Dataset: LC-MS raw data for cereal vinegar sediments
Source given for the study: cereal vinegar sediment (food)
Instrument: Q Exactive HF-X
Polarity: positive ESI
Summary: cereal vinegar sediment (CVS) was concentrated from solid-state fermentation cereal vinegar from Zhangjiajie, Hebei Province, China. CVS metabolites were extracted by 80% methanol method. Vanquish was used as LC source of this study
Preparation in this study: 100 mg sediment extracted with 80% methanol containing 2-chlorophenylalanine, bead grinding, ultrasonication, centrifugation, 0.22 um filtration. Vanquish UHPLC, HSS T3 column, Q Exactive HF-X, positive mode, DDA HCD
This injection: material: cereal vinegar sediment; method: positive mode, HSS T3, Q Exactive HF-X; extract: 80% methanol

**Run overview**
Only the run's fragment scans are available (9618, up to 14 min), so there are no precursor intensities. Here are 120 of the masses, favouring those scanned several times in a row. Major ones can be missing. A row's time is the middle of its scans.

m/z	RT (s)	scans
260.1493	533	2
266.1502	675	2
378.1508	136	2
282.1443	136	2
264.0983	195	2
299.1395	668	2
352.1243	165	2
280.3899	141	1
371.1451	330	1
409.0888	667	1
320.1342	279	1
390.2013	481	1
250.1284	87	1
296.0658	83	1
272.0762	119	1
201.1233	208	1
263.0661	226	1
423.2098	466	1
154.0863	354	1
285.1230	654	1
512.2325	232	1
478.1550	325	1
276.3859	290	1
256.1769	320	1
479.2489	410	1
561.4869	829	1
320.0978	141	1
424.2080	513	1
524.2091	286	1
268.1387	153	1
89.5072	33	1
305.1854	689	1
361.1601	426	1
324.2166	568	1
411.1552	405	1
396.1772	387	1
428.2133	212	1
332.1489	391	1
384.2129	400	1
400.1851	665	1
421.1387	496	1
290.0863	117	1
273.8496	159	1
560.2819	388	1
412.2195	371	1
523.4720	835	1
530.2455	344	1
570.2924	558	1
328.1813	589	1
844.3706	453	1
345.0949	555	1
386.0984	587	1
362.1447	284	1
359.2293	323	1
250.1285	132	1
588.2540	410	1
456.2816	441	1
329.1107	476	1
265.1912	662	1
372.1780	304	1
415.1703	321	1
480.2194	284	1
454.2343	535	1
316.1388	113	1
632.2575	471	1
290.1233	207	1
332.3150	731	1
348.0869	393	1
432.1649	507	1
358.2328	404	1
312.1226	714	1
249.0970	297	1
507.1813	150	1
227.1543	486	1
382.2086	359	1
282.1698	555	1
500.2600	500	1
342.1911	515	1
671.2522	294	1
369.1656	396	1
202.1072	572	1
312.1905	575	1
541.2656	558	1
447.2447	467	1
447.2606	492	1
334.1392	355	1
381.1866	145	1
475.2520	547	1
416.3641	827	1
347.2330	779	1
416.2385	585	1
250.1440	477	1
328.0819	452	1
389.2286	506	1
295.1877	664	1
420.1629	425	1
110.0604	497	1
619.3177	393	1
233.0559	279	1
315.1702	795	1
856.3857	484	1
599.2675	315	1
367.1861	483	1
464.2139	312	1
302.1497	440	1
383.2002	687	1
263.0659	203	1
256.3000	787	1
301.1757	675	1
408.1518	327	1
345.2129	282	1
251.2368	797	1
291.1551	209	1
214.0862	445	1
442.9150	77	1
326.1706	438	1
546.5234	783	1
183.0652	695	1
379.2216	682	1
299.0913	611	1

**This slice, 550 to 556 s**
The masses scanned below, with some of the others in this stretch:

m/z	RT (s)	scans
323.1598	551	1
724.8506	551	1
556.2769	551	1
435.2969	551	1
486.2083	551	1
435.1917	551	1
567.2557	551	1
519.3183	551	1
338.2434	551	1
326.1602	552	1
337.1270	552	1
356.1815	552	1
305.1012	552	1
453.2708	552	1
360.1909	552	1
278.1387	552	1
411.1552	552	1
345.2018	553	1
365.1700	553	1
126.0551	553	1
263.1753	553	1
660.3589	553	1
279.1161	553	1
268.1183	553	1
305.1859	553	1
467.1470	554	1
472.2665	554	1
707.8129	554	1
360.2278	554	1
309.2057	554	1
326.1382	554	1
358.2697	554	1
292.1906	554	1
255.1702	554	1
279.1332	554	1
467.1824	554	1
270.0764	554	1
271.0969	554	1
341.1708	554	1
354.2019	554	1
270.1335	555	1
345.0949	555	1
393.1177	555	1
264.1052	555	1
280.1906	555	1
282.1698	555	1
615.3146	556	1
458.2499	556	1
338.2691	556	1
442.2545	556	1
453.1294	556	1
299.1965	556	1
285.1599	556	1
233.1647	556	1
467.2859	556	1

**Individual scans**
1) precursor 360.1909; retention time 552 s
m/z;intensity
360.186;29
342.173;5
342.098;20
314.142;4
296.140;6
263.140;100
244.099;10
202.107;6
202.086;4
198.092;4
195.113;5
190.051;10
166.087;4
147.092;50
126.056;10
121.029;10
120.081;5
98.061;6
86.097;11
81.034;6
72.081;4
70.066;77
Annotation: Ion formula C19H26N3O4+; adduct and structure open. May be an in-source fragment. (p = 0.98).
Fragment ions: 296.140 C17H18N3O2+ | 263.140 C14H19N2O3+ (C5H7NO lost) | 244.099 C14H14NO3+ | 202.107 C9H16NO4+ | 198.092 C13H12NO+ | 195.113 C10H15N2O2+ | 190.051 C10H8NO3+ | 166.087 C9H12NO2+ | 147.092 C9H11N2+ | 126.056 C6H8NO2+ | 121.029 C7H5O2+ | 120.081 C8H10N+ | 98.061 C5H8NO+ | 86.097 C5H12N+ | 81.034 C5H5O+ | 72.081 C4H10N+ | 70.066 C4H8N+

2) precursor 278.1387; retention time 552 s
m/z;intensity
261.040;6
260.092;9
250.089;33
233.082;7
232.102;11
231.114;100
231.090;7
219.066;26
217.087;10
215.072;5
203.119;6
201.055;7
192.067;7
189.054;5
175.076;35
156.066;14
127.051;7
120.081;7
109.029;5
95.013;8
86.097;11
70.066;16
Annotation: Mass differences fit C3H9N to 219.066. Low-mass fragments fit 156.066 C7H10NO3+, 127.051 C5H7N2O2+, 120.081 C8H10N+, 109.029 C6H5O2+, 95.013 C5H3O2+, 86.097 C5H12N+, 70.066 C4H8N+. Often a marker: 70.066 (proline immonium); isomers are possible.

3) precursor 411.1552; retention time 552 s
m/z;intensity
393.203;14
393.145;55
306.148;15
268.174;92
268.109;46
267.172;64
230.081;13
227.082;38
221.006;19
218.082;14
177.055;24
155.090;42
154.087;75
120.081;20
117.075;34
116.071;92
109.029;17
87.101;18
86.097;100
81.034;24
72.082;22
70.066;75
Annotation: Low-mass fragments fit 154.087 C8H12NO2+, 116.071 C5H10NO2+, 109.029 C6H5O2+, 86.097 C5H12N+, 81.034 C5H5O+, 72.082 C4H10N+, 70.066 C4H8N+. Often a marker: 86.097 (leucine or isoleucine immonium), 70.066 (proline immonium); isomers are possible.

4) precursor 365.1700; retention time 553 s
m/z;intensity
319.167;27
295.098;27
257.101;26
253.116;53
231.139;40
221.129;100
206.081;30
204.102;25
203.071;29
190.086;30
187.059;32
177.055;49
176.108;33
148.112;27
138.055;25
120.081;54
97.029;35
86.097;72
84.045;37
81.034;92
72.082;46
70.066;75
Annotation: Ion formula probably C18H25N2O6+. A better scan would help confirm this. (p = 0.67).
Fragment ions: 319.167 C17H23N2O4+ (CH2O2 lost) | 231.139 C15H19O2+ | 221.129 C12H17N2O2+ | 206.081 C11H12NO3+ | 204.102 C12H14NO2+ | 203.071 C12H11O3+ | 190.086 C11H12NO2+ | 177.055 C10H9O3+ | 176.108 C11H14NO+ | 148.112 C10H14N+ | 138.055 C7H8NO2+ | 120.081 C8H10N+ | 97.029 C5H5O2+ | 86.097 C5H12N+ | 84.045 C4H6NO+ | 81.034 C5H5O+ | 72.082 C4H10N+ | 70.066 C4H8N+

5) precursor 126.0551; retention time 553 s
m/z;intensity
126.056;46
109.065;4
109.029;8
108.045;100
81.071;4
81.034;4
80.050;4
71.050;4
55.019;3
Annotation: Ion formula C6H8NO2+; adduct and structure open. May be an in-source fragment. (p = 1.00).
Fragment ions: 126.056 precursor | 109.029 C6H5O2+ (NH3 lost) | 108.045 C6H6NO+ (H2O lost) | 81.034 C5H5O+ (CH3NO lost) | 80.050 C5H6N+ (CH2O2 lost) | 71.050 C4H7O+ (C2HNO lost)

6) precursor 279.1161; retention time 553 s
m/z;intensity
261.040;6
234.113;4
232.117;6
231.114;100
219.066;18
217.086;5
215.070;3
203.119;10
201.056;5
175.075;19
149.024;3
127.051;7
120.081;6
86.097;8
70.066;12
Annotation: Ion C14H19N2O2S+, likely [M+H]+ of C14H18N2O2S; structure open. (p = 0.78).
Ranked candidates for C14H18N2O2S [M+H]+: CSCCC1NC(=O)N(CCc2ccccc2)C1=O, p=0.10 | other, p=0.90
Fragment ions: 231.114 C13H15N2O2+ (CH4S lost) | 203.119 C12H15N2O+ (C2H4OS lost) | 127.051 C5H7N2O2+ | 120.081 C8H10N+ | 86.097 C5H12N+ | 70.066 C4H8N+

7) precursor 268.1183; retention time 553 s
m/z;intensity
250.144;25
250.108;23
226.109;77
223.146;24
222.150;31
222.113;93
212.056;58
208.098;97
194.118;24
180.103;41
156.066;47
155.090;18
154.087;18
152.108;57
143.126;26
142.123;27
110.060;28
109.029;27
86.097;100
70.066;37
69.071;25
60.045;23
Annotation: Ion formula C13H18NO5+; adduct and structure open. (p = 1.00). Class: Carboxylic acids and derivatives.
Fragment ions: 250.108 C13H16NO4+ (H2O lost) | 226.109 C11H16NO4+ (C2H2O lost) | 222.113 C12H16NO3+ (CH2O2 lost) | 212.056 C9H10NO5+ (C4H8 lost) | 208.098 C11H14NO3+ (C2H4O2 lost) | 194.118 C11H16NO2+ (C2H2O3 lost) | 180.103 C10H14NO2+ (C3H4O3 lost) | 156.066 C7H10NO3+ | 154.087 C8H12NO2+ | 152.108 C9H14NO+ | 110.060 C6H8NO+ | 109.029 C6H5O2+ | 86.097 C5H12N+ | 70.066 C4H8N+ | 69.071 C5H9+ | 60.045 C2H6NO+

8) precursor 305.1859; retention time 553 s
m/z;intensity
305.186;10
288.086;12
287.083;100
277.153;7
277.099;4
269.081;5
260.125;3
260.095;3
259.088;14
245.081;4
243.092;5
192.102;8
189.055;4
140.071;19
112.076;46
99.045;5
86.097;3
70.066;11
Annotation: Ion formula probably C17H25N2O3+. This ion alone may not settle the call.

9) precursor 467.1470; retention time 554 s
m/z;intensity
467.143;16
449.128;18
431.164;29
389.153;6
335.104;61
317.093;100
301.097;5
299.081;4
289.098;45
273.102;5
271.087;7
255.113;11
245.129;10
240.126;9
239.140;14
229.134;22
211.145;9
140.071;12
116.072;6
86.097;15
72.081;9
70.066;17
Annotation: Low-mass fragments fit 140.071 C7H10NO2+, 116.072 C5H10NO2+, 86.097 C5H12N+, 72.081 C4H10N+, 70.066 C4H8N+. Often a marker: 86.097 (leucine or isoleucine immonium), 70.066 (proline immonium); isomers are possible.

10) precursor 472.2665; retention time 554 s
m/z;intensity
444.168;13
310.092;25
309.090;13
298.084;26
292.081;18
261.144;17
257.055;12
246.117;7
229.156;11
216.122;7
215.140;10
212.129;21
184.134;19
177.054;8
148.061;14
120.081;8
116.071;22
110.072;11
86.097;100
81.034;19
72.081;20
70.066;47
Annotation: Low-mass fragments fit 120.081 C8H10N+, 116.071 C5H10NO2+, 110.072 C5H8N3+, 86.097 C5H12N+, 81.034 C5H5O+, 72.081 C4H10N+, 70.066 C4H8N+. Often a marker: 86.097 (leucine or isoleucine immonium), 70.066 (proline immonium); isomers are possible.

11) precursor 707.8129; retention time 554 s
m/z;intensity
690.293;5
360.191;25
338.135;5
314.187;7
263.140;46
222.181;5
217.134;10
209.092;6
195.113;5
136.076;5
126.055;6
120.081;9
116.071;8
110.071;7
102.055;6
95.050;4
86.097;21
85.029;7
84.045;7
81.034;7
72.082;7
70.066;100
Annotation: Low-mass fragments fit 120.081 C8H10N+, 116.071 C5H10NO2+, 110.071 C5H8N3+, 102.055 C4H8NO2+, 86.097 C5H12N+, 85.029 C4H5O2+, 84.045 C4H6NO+, 81.034 C5H5O+, 72.082 C4H10N+, 70.066 C4H8N+. Often a marker: 86.097 (leucine or isoleucine immonium), 70.066 (proline immonium); isomers are possible.

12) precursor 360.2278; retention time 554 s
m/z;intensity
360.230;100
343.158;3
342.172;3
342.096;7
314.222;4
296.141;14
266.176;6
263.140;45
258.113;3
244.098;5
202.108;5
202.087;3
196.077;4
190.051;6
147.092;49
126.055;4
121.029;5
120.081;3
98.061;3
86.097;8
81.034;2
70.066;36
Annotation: Ion formula C20H30N3O3+; adduct and structure open. This ion alone may not settle the call. (p = 0.90).
Fragment ions: 360.230 precursor | 266.176 C15H24NO3+ (C5H6N2 lost) | 263.140 C14H19N2O3+ (C6H11N lost) | 258.113 C15H16NO3+ | 244.098 C14H14NO3+ | 202.087 C12H12NO2+ | 196.077 C13H10NO+ | 190.051 C10H8NO3+ | 147.092 C9H11N2+ | 126.055 C6H8NO2+ | 121.029 C7H5O2+ | 120.081 C8H10N+ | 98.061 C5H8NO+ | 86.097 C5H12N+ | 81.034 C5H5O+ | 70.066 C4H8N+

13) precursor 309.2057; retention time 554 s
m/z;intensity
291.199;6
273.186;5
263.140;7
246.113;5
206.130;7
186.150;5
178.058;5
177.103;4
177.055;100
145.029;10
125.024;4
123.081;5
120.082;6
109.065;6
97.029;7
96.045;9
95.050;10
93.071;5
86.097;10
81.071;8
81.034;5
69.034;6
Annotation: Low-mass fragments fit 120.082 C8H10N+, 109.065 C7H9O+, 97.029 C5H5O2+, 96.045 C5H6NO+, 95.050 C6H7O+, 86.097 C5H12N+, 81.071 C6H9+, 69.034 C4H5O+. Tentative formulas, best first: C18H29O4+ 0.35.

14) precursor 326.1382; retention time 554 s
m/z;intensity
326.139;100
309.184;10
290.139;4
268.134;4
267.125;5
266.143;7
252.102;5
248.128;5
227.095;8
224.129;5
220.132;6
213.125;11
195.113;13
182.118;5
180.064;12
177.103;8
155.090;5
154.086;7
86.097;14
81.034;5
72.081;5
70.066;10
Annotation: Low-mass fragments fit 86.097 C5H12N+, 81.034 C5H5O+, 72.081 C4H10N+, 70.066 C4H8N+. Often a marker: 86.097 (leucine or isoleucine immonium), 70.066 (proline immonium); isomers are possible. Tentative formulas, best first: C11H24N3O6S+ 0.22.

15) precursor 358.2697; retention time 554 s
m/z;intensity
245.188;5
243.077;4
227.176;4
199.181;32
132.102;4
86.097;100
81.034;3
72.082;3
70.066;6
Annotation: Ion C18H36N3O4+, likely [M+H]+ of C18H35N3O4; structure open. (p = 0.96).
Ranked candidates for C18H35N3O4 [M+H]+: Leu-leu-leu, CC(C)CC(N)C(=O)NC(CC(C)C)C(=O)NC(CC(C)C)C(=O)O, p=0.15 | Ile-Ile-Ile, CCC(C)C(N)C(=O)NC(C(=O)NC(C(=O)O)C(C)CC)C(C)CC, p=0.04 | other, p=0.81
Fragment ions: 245.188 C12H25N2O3+ | 199.181 C11H23N2O+ | 132.102 C6H14NO2+ | 86.097 C5H12N+ | 70.066 C4H8N+

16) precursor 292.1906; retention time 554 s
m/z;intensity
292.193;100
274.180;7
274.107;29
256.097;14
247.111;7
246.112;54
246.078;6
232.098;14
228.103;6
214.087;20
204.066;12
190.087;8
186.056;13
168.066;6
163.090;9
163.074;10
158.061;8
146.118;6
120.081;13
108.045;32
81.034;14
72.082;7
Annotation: Ion formula probably C17H26NO3+.

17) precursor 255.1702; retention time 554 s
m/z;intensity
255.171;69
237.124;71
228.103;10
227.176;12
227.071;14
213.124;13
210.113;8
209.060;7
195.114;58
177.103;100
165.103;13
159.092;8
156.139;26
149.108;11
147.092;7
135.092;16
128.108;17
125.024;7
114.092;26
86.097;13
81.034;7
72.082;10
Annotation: Ion formula probably C13H23N2O3+. A better scan would help confirm this. (p = 0.80).
Fragment ions: 255.171 precursor | 227.176 C12H23N2O2+ (CO lost) | 213.124 C10H17N2O3+ (C3H6 lost) | 210.113 C11H16NO3+ (C2H7N lost) | 195.114 C10H15N2O2+ (C3H8O lost) | 177.103 C10H13N2O+ | 165.103 C9H13N2O+ (C4H10O2 lost) | 159.092 C10H11N2+ | 156.139 C9H18NO+ (C4H5NO2 lost) | 149.108 C9H13N2+ | 135.092 C8H11N2+ | 128.108 C7H14NO+ | 125.024 C6H5O3+ | 114.092 C6H12NO+ | 86.097 C5H12N+ | 81.034 C5H5O+ | 72.082 C4H10N+

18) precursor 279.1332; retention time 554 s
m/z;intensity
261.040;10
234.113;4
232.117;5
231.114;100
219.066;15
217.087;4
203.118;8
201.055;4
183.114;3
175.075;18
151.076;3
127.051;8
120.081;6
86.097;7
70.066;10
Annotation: Ion C14H19N2O4+, likely [M+H]+ of C14H18N2O4; structure open. (p = 0.77).
Fragment ions: 234.113 C13H16NO3+ (CH3NO lost) | 231.114 C13H15N2O2+ (CH4O2 lost) | 219.066 C12H11O4+ (C2H8N2 lost) | 217.087 C13H13O3+ (CH6N2O lost) | 203.118 C12H15N2O+ (C2H4O3 lost) | 127.051 C5H7N2O2+ | 120.081 C8H10N+ | 86.097 C5H12N+ | 70.066 C4H8N+

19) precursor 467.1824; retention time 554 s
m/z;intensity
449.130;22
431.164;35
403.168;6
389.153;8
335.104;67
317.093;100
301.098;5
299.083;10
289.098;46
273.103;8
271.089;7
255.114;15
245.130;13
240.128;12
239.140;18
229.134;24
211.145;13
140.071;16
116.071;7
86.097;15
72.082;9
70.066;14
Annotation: Mass differences fit 2 H2O to 431.164. Low-mass fragments fit 140.071 C7H10NO2+, 116.071 C5H10NO2+, 86.097 C5H12N+, 72.082 C4H10N+, 70.066 C4H8N+. Often a marker: 86.097 (leucine or isoleucine immonium); isomers are possible.

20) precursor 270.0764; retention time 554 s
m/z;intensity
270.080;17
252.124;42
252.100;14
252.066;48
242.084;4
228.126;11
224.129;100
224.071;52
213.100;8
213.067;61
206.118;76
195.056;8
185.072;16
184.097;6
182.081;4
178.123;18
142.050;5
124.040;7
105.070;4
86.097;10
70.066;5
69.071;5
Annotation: Mass differences fit CH2O2 to 224.071. Low-mass fragments fit 124.040 C6H6NO2+, 86.097 C5H12N+.

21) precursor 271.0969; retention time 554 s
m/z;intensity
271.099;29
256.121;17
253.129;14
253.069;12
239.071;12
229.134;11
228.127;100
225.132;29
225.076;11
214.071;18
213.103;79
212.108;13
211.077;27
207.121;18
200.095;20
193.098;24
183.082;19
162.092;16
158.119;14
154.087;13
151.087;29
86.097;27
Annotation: Mass differences fit CH4O to 239.071, C2H4O2 to 211.077. Low-mass fragments fit 154.087 C8H12NO2+, 151.087 C8H11N2O+, 86.097 C5H12N+. Often a marker: 86.097 (leucine or isoleucine immonium); isomers are possible.

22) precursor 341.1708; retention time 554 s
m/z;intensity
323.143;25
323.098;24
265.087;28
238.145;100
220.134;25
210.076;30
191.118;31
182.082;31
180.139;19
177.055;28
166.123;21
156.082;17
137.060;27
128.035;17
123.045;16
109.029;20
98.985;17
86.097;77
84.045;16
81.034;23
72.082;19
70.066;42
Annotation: Ion formula probably C16H25N2O6+. (p = 0.85).
Fragment ions: 238.145 C13H20NO3+ | 220.134 C13H18NO2+ | 210.076 C10H12NO4+ | 191.118 C11H15N2O+ | 182.082 C9H12NO3+ | 180.139 C11H18NO+ | 177.055 C10H9O3+ | 166.123 C10H16NO+ | 156.082 C11H10N+ | 137.060 C8H9O2+ | 128.035 C5H6NO3+ | 123.045 C7H7O2+ | 109.029 C6H5O2+ | 86.097 C5H12N+ | 84.045 C4H6NO+ | 81.034 C5H5O+ | 72.082 C4H10N+ | 70.066 C4H8N+

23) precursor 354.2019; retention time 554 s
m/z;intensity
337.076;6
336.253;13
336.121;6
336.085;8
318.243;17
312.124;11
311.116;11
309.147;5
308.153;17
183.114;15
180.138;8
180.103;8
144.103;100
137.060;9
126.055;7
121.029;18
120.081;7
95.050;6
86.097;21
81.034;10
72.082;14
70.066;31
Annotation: Ion formula probably C17H28N3O5+. (p = 0.56).
Fragment ions: 309.147 C15H21N2O5+ (C2H7N lost) | 183.114 C9H15N2O2+ | 180.138 C11H18NO+ | 180.103 C10H14NO2+ | 144.103 C7H14NO2+ | 137.060 C8H9O2+ | 126.055 C6H8NO2+ | 121.029 C7H5O2+ | 120.081 C8H10N+ | 95.050 C6H7O+ | 86.097 C5H12N+ | 81.034 C5H5O+ | 72.082 C4H10N+ | 70.066 C4H8N+

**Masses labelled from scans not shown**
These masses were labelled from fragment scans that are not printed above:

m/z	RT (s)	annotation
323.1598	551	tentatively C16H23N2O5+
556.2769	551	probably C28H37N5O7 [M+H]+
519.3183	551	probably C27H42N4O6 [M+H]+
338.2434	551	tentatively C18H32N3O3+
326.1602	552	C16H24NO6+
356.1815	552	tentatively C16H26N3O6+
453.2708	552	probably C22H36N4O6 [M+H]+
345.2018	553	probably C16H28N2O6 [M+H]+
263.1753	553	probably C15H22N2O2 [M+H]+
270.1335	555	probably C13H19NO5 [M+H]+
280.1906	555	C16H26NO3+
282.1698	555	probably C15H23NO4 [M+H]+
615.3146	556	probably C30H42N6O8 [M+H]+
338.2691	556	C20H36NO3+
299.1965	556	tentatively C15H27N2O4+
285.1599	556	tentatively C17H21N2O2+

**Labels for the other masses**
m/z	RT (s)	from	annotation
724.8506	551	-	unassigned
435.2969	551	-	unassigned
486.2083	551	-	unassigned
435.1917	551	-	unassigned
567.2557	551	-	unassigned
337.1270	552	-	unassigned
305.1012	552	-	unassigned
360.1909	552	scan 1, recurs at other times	C19H26N3O4+ (perhaps background, or a peak's tail)
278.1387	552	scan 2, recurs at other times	unassigned (perhaps background, or a peak's tail)
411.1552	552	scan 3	unassigned
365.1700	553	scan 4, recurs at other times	tentatively C18H25N2O6+ (perhaps background, or a peak's tail)
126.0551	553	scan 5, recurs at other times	C6H8NO2+ (perhaps background, or a peak's tail)
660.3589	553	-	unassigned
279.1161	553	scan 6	probably C14H18N2O2S [M+H]+
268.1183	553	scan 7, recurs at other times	C13H18NO5+ (perhaps background, or a peak's tail)
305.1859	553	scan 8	tentatively C17H25N2O3+
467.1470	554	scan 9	unassigned
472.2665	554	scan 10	unassigned
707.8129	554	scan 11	unassigned
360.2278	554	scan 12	probably C20H30N3O3+
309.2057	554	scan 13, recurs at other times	unassigned (perhaps background, or a peak's tail)
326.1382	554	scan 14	unassigned
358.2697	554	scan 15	probably C18H35N3O4 [M+H]+
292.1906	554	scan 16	tentatively C17H26NO3+
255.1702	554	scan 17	tentatively C13H23N2O3+
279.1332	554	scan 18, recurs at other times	probably C14H18N2O4 [M+H]+ (perhaps background, or a peak's tail)
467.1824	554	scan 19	unassigned
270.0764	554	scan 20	unassigned
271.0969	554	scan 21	unassigned
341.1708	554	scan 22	tentatively C16H25N2O6+
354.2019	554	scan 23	tentatively C17H28N3O5+
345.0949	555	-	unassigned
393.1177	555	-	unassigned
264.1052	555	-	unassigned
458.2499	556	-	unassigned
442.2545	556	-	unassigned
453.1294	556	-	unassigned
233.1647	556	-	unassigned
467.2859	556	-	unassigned